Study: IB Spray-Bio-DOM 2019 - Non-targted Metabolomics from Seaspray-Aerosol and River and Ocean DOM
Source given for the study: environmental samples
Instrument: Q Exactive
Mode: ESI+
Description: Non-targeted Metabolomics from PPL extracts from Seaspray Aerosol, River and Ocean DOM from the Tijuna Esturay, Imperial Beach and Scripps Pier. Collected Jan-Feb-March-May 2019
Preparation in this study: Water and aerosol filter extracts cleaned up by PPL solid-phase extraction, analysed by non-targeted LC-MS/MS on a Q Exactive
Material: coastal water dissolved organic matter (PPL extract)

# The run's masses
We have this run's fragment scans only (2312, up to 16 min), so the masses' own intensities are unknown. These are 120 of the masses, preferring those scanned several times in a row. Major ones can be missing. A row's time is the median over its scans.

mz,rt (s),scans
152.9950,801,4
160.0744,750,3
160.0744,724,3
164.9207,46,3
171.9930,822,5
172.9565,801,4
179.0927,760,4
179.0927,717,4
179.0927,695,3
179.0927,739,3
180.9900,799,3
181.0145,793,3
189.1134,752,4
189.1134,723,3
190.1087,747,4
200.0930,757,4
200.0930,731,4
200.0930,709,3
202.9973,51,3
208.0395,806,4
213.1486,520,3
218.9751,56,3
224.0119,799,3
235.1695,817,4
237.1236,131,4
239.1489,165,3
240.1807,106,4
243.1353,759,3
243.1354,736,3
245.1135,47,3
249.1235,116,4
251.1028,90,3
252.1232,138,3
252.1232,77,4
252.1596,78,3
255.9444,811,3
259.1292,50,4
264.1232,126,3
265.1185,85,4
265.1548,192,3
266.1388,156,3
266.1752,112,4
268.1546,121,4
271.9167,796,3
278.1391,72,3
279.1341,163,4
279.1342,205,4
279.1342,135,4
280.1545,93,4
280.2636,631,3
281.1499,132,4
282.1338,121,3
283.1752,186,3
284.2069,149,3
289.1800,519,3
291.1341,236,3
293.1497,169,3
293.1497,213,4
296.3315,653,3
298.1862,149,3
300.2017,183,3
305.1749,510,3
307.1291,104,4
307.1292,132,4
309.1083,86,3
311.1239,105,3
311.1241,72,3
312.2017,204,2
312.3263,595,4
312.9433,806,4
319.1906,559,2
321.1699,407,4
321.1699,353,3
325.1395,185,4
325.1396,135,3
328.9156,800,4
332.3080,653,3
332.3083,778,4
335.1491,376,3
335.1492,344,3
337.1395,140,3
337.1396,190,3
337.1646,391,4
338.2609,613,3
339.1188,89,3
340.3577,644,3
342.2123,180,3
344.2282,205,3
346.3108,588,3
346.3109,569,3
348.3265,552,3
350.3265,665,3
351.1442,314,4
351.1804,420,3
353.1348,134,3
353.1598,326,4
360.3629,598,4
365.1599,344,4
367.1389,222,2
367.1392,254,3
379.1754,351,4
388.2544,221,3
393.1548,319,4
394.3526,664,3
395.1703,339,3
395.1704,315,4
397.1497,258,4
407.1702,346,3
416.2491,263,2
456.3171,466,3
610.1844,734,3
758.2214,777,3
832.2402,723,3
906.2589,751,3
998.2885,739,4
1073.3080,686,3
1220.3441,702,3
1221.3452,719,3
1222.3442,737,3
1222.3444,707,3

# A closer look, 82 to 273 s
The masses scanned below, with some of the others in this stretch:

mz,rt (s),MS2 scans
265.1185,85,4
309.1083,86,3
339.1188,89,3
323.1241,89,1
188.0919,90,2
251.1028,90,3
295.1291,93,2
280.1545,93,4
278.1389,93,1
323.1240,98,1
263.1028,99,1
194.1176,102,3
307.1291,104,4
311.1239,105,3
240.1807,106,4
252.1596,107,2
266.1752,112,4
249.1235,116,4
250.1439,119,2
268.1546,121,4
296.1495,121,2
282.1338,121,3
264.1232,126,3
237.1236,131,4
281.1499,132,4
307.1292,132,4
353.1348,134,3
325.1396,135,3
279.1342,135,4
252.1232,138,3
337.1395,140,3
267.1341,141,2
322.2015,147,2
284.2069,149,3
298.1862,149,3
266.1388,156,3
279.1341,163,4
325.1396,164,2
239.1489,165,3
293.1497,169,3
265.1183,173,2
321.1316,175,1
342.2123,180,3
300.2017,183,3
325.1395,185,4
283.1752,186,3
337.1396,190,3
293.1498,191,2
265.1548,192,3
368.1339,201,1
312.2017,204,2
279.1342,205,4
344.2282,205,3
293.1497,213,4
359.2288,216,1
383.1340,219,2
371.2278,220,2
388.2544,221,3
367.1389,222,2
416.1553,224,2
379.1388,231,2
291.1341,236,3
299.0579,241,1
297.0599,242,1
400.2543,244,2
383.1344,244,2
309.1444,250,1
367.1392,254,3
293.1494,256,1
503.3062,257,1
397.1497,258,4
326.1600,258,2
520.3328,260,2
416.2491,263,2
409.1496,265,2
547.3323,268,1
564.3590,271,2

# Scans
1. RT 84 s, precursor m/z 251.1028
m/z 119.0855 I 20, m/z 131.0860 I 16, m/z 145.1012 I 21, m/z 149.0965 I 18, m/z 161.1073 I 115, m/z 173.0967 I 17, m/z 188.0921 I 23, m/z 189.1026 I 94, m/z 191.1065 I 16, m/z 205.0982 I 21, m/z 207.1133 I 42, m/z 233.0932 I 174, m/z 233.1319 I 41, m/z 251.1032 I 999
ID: Ion formula C12H15N2O4+; adduct and structure open. Estimated probability 0.99.

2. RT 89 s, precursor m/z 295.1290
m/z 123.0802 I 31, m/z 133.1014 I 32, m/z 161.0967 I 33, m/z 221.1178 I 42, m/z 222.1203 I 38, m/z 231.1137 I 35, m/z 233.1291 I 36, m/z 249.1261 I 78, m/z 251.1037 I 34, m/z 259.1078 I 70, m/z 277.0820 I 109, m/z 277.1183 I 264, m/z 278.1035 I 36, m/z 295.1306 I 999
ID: Ion formula C14H19N2O5+; adduct and structure open. Estimated probability 1.00.

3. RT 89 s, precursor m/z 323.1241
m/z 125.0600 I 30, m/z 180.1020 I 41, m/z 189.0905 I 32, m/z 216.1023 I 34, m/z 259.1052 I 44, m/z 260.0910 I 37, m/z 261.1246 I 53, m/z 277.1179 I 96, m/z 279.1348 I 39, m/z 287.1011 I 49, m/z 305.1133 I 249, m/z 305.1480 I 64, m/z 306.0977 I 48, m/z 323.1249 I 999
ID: Ion formula C15H19N2O6+; adduct and structure open. Estimated probability 0.99.

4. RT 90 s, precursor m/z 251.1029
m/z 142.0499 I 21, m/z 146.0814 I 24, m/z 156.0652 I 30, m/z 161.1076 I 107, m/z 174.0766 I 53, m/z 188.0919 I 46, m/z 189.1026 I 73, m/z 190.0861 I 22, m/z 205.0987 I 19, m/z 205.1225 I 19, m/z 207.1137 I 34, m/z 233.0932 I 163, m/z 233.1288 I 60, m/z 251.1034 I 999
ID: Ion formula C12H15N2O4+; adduct and structure open. Estimated probability 0.99.

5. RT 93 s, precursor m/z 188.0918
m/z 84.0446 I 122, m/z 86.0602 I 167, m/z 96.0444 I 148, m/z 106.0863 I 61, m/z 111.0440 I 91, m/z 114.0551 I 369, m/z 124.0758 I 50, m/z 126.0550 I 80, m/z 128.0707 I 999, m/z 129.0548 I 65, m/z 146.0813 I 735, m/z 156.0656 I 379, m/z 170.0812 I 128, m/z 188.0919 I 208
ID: Ion formula C8H14NO4+; adduct and structure open. Estimated probability 1.00. Likely class: Organooxygen compounds.

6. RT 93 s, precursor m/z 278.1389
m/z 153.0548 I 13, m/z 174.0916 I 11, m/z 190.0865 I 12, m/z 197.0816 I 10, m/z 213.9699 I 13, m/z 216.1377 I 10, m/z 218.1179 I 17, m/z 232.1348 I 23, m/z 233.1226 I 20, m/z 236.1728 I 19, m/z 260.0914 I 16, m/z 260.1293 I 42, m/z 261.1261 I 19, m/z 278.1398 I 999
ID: Ion formula C15H20NO4+; adduct and structure open. Estimated probability 0.97.

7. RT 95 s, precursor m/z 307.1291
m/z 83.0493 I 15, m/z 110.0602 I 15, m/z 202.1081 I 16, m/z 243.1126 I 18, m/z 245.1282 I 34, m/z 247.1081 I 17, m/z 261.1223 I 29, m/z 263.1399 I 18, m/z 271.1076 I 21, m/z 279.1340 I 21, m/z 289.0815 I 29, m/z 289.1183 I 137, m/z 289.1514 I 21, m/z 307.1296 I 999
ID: Ion formula C15H19N2O5+; adduct and structure open. Estimated probability 1.00.

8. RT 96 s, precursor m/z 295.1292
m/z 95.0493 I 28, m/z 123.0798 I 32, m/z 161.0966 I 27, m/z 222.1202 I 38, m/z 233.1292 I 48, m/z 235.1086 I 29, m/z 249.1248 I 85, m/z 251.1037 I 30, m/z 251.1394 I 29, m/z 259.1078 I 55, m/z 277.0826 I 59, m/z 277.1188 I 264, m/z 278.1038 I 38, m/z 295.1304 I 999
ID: Ion formula C14H19N2O5+; adduct and structure open. Estimated probability 1.00.

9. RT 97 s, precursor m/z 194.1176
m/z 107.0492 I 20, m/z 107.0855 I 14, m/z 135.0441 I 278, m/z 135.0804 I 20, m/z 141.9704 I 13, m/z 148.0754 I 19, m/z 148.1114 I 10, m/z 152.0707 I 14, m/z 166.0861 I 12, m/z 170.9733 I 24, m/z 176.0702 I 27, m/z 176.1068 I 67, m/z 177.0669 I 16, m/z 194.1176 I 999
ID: Ion formula C11H16NO2+; adduct and structure open. Estimated probability 1.00.

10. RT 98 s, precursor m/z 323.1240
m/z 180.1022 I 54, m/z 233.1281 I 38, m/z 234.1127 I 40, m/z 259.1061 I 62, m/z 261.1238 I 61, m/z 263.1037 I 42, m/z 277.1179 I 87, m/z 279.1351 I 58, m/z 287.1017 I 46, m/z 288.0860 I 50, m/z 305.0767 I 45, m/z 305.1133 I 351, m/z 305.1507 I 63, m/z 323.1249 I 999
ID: Fragment formulas: 305.1133 C15H17N2O5+, 277.1179 C14H17N2O4+, 261.1238 C14H17N2O3+, 180.1022 C10H14NO2+. Ion formula C15H19N2O6+; adduct and structure open. Estimated probability 0.99.

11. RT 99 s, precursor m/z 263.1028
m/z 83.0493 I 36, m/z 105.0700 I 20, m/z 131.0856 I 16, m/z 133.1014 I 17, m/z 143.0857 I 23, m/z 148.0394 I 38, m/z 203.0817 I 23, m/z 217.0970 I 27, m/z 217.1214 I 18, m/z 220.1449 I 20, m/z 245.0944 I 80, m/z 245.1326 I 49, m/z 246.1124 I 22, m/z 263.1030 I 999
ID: Tentative composition C13H15N2O4+. May be an in-source fragment. Estimated probability 0.65.

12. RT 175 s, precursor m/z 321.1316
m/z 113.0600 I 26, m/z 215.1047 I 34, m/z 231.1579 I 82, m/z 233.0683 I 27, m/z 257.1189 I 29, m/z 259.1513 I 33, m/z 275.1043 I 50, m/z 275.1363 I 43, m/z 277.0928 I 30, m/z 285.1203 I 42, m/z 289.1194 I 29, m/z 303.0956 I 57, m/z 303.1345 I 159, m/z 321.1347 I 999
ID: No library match. No confident formula. Low-mass fragments fit 113.0600 C6H9O2+.

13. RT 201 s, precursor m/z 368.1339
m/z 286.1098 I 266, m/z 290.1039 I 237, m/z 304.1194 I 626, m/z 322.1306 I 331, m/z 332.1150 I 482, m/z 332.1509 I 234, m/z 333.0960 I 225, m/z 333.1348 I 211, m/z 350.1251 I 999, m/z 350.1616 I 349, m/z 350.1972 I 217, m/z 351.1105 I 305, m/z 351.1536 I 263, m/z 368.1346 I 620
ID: Tentative composition C17H22NO8+.

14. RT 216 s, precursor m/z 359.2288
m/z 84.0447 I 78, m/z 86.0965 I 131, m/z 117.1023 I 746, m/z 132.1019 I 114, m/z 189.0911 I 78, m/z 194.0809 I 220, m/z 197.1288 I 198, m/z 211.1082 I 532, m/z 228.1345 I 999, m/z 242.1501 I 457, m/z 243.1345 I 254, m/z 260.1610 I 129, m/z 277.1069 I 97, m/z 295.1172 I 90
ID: Fragment formulas: 228.1345 C10H18N3O3+, 211.1082 C10H15N2O3+, 117.1023 C5H13N2O+. Tentative composition C16H31N4O5+. Estimated probability 0.57.
Structure candidates for C16H30N4O5 [M+H]+, most likely first:
Val-Gln-Ile, CCC(C)C(NC(=O)C(CCC(N)=O)NC(=O)C(N)C(C)C)C(=O)O: 14%
Val-Gln-Leu, CC(C)CC(NC(=O)C(CCC(N)=O)NC(=O)C(N)C(C)C)C(=O)O: 11%
Leu-Asn-Ile, CCC(C)C(NC(=O)C(CC(N)=O)NC(=O)C(N)CC(C)C)C(=O)O: 6%
none of these: 69%

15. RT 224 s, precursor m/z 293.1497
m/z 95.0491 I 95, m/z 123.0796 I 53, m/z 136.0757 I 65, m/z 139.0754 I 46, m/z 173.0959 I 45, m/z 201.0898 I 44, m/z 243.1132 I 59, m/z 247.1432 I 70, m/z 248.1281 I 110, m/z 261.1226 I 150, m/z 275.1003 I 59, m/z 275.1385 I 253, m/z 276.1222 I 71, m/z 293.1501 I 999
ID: Ion formula C15H21N2O4+; adduct and structure open. Estimated probability 0.99.
Structure candidates for C15H20N2O4 [M+H]+, most likely first:
Epiderstatin, CC1CC(C)C(O)=NC1=CC(=O)CC1CC(=O)N=C(O)C1: 5%
Bripiodionen, CC(C)C1OC(=C2C(=O)C(CC(N)=O)N=C2O)C=CC1C: 5%
none of these: 90%

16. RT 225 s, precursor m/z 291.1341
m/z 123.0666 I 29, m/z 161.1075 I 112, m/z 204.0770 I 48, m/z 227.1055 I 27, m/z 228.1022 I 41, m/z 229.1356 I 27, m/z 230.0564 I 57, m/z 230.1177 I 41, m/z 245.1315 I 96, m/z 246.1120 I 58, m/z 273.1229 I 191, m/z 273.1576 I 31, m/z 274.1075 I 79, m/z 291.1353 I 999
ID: Ion formula C15H19N2O4+; adduct and structure open. Estimated probability 0.99.

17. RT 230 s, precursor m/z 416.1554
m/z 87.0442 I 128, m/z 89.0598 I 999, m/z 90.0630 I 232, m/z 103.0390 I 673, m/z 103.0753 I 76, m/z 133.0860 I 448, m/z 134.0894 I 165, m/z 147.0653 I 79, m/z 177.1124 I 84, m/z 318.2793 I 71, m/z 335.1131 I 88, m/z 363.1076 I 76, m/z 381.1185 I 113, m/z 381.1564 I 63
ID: C18H26NO10+; most likely C18H22O10 as [M+NH4]+. No structure assigned. Estimated probability 0.95.

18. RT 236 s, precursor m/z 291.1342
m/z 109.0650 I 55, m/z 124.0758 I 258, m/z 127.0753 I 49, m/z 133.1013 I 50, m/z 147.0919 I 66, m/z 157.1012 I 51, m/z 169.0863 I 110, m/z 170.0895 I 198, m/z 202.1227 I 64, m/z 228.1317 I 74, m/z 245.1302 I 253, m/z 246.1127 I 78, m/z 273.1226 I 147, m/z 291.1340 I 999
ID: Ion formula C15H19N2O4+; adduct and structure open. Estimated probability 0.99.

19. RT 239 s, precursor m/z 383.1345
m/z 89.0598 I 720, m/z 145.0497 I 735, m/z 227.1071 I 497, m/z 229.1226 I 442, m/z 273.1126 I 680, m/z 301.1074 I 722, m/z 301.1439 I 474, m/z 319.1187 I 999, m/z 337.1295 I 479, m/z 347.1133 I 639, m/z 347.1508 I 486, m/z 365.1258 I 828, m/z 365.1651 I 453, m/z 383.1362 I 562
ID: C18H23O9+; most likely C18H22O9 as [M+H]+. No structure assigned. Estimated probability 0.93.

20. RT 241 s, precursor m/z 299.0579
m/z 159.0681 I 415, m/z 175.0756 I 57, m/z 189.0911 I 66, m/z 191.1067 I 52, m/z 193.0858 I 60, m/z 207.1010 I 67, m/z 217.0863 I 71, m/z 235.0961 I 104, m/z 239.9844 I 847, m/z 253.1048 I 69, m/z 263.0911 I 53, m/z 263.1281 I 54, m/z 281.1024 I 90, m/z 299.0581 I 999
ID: Reads as calcium adduct ion (CaC7H19N2O6S+). Estimated probability 0.51.

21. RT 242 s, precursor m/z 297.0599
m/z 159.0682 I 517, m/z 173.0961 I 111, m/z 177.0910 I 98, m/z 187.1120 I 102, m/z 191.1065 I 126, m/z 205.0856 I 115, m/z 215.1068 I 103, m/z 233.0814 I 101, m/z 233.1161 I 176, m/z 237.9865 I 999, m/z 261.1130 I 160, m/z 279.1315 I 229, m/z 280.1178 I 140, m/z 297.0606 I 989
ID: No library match. No confident formula. Losses from the precursor: C3H9N to 237.9865.

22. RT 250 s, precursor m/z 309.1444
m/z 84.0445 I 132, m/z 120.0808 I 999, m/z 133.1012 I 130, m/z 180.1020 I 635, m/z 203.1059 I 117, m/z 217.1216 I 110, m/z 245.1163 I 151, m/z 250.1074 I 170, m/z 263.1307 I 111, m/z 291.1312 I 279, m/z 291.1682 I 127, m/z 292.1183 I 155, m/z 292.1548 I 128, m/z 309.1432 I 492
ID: C15H21N2O5+; most likely C15H20N2O5 as [M+H]+. No structure assigned. Estimated probability 0.94. Likely class: Carboxylic acids and derivatives.

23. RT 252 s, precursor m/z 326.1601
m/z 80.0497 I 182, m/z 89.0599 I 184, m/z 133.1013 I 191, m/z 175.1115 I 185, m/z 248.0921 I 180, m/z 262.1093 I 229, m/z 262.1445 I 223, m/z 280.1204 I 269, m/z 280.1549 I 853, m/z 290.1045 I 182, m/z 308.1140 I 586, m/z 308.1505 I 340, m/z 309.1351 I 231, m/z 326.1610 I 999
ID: Fragment formulas: 280.1549 C15H22NO4+, 262.1445 C15H20NO3+. Ion formula C16H24NO6+; adduct and structure open. Estimated probability 1.00. Likely class: Carboxylic acids and derivatives.

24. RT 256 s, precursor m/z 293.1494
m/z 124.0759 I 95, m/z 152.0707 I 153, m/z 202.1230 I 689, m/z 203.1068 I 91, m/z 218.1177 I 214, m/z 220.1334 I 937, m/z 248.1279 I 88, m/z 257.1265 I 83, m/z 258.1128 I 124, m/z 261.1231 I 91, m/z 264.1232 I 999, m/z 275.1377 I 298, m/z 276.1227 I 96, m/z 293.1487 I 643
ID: C15H21N2O4+; most likely C15H20N2O4 as [M+H]+. No structure assigned. Estimated probability 0.89.

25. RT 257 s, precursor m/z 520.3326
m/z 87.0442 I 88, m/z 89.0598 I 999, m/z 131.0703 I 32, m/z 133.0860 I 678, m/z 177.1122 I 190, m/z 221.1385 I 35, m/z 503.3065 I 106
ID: The precursor loses H3N (ammonia) to 503.3065. undecaethylene glycol, C22H46O12, [M+NH4]+, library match (level 2). SMILES C(COCCOCCOCCOCCOCCO)OCCOCCOCCOCCOCCO

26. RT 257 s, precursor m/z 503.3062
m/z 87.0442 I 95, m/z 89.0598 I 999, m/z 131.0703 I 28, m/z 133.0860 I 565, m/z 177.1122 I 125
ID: Elutes with scan 25, and the two masses fit one molecule, C22H46O12, as [M+NH4]+ there and [M+H]+ here. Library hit: undecaethylene glycol; C22H46O12; [M+H]+; OCCOCCOCCOCCOCCOCCOCCOCCOCCOCCOCCO. (Organooxygen compounds)

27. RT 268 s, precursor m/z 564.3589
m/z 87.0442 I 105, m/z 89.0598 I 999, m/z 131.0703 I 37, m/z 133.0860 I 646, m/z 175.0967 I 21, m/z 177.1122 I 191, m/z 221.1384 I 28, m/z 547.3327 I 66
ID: Level 2: dodecaethylene glycol | C24H50O13 | [M+NH4]+ | OCCOCCOCCOCCOCCOCCOCCOCCOCCOCCOCCOCCO. (Organic oxygen compounds > Organooxygen compounds)

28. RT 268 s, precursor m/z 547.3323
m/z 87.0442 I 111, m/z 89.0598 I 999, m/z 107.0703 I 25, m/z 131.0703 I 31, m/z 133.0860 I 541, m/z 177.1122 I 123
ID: Comes out with scan 27, and the two masses fit one molecule, C24H50O13, as [M+NH4]+ there and [M+H]+ here. [M+H]+ of C24H50O13, probably dodecaethylene glycol, OCCOCCOCCOCCOCCOCCOCCOCCOCCOCCOCCOCCO. Estimated probability 0.84. Likely class: Organooxygen compounds.
Structure candidates for C24H50O13 [M+H]+, most likely first:
dodecaethylene glycol, OCCOCCOCCOCCOCCOCCOCCOCCOCCOCCOCCOCCO: 84%
none of these: 16%

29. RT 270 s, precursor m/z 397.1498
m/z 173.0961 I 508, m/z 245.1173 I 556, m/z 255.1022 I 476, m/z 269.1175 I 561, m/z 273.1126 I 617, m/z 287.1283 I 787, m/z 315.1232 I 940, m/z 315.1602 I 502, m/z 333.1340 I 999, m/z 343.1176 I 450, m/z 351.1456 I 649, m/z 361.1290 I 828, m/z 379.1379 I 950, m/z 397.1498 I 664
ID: Assigned product ions: 379.1379 C19H23O8+, 333.1340 C18H21O6+, 315.1232 C18H19O5+. C19H25O9+; most likely C19H24O9 as [M+H]+. No structure assigned. Estimated probability 0.97.

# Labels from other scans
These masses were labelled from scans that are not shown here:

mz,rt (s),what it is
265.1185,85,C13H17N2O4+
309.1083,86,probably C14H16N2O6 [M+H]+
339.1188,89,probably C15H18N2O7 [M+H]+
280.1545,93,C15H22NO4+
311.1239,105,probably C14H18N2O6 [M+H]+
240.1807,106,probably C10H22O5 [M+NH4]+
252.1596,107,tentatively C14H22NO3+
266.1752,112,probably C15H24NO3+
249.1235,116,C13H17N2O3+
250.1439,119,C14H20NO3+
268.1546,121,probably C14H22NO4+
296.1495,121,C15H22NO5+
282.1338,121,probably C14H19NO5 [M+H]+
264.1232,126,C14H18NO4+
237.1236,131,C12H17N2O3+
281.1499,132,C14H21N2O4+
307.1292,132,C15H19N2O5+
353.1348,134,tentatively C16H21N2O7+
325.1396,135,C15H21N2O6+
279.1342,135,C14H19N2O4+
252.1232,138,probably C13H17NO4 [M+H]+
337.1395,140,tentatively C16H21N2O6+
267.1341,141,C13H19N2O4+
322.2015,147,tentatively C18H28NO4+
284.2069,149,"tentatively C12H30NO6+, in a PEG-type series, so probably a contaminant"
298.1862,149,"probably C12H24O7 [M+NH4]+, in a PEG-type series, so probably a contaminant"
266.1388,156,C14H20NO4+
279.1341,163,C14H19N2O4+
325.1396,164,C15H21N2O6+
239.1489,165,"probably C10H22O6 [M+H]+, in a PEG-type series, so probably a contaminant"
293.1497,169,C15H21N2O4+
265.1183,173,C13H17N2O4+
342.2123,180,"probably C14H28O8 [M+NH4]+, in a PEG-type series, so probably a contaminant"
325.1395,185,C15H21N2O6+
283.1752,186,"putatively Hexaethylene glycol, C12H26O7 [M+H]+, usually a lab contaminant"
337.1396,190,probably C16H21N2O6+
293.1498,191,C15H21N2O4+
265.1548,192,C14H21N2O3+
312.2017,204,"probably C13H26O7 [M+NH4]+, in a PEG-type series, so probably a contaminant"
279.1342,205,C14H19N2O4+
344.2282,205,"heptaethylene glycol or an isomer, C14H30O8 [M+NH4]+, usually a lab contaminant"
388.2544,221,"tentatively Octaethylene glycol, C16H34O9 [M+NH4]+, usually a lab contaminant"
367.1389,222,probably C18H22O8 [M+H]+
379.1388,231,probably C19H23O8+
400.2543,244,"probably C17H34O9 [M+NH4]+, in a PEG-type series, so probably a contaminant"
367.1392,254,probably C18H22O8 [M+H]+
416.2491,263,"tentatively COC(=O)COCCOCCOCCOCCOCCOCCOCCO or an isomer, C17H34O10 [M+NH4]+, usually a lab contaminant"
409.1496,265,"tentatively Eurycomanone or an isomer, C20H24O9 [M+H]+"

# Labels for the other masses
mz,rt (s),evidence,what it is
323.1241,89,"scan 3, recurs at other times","C15H19N2O6+ (perhaps background, or a peak's tail)"
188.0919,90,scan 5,C8H14NO4+
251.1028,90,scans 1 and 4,C12H15N2O4+
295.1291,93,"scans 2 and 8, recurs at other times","C14H19N2O5+ (perhaps background, or a peak's tail)"
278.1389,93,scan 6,C15H20NO4+
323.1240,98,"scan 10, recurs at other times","C15H19N2O6+ (perhaps background, or a peak's tail)"
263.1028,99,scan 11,tentatively C13H15N2O4+
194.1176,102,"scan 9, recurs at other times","C11H16NO2+ (perhaps background, or a peak's tail)"
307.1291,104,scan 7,C15H19N2O5+
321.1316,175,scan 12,no label
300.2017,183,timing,"probably [M+NH4]+ of the molecule that gives 283.1752 (putatively Hexaethylene glycol), usually a lab contaminant"
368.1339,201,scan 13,tentatively C17H22NO8+
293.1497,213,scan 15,C15H21N2O4+
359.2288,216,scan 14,tentatively C16H31N4O5+
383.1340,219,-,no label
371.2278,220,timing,"probably [M+H]+ of the molecule that gives 388.2544 (tentatively Octaethylene glycol), usually a lab contaminant"
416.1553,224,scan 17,probably C18H22O10 [M+NH4]+
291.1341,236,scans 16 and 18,C15H19N2O4+
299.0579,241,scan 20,probably a calcium adduct ion
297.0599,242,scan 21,no label
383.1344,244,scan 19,probably C18H22O9 [M+H]+
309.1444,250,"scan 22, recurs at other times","probably C15H20N2O5 [M+H]+ (perhaps background, or a peak's tail)"
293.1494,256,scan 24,probably C15H20N2O4 [M+H]+
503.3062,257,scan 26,"putatively undecaethylene glycol, C22H46O12 [M+H]+, usually a lab contaminant"
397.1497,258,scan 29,probably C19H24O9 [M+H]+
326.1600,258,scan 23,C16H24NO6+
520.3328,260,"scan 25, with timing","probably [M+NH4]+ of the molecule that gives 503.3062 (putatively undecaethylene glycol), usually a lab contaminant"
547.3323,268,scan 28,"likely dodecaethylene glycol, C24H50O13 [M+H]+, usually a lab contaminant"
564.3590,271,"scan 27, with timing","probably [M+NH4]+ of the molecule that gives 547.3323 (likely dodecaethylene glycol), usually a lab contaminant"

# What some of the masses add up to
- At 186 s, 2 masses probably come from one molecule, putatively Hexaethylene glycol (C12H26O7), usually a lab contaminant: 283.1752 [M+H]+ and 300.2017 [M+NH4]+.
- At 221 s, 2 masses probably come from one molecule, tentatively Octaethylene glycol (C16H34O9), usually a lab contaminant: 388.2544 [M+NH4]+ and 371.2278 [M+H]+.
- At 257 s, 2 masses probably come from one molecule, putatively undecaethylene glycol (C22H46O12), usually a lab contaminant: 503.3062 [M+H]+ and 520.3328 [M+NH4]+.
- At 268 s, 2 masses probably come from one molecule, likely dodecaethylene glycol (C24H50O13), usually a lab contaminant: 547.3323 [M+H]+ and 564.3590 [M+NH4]+.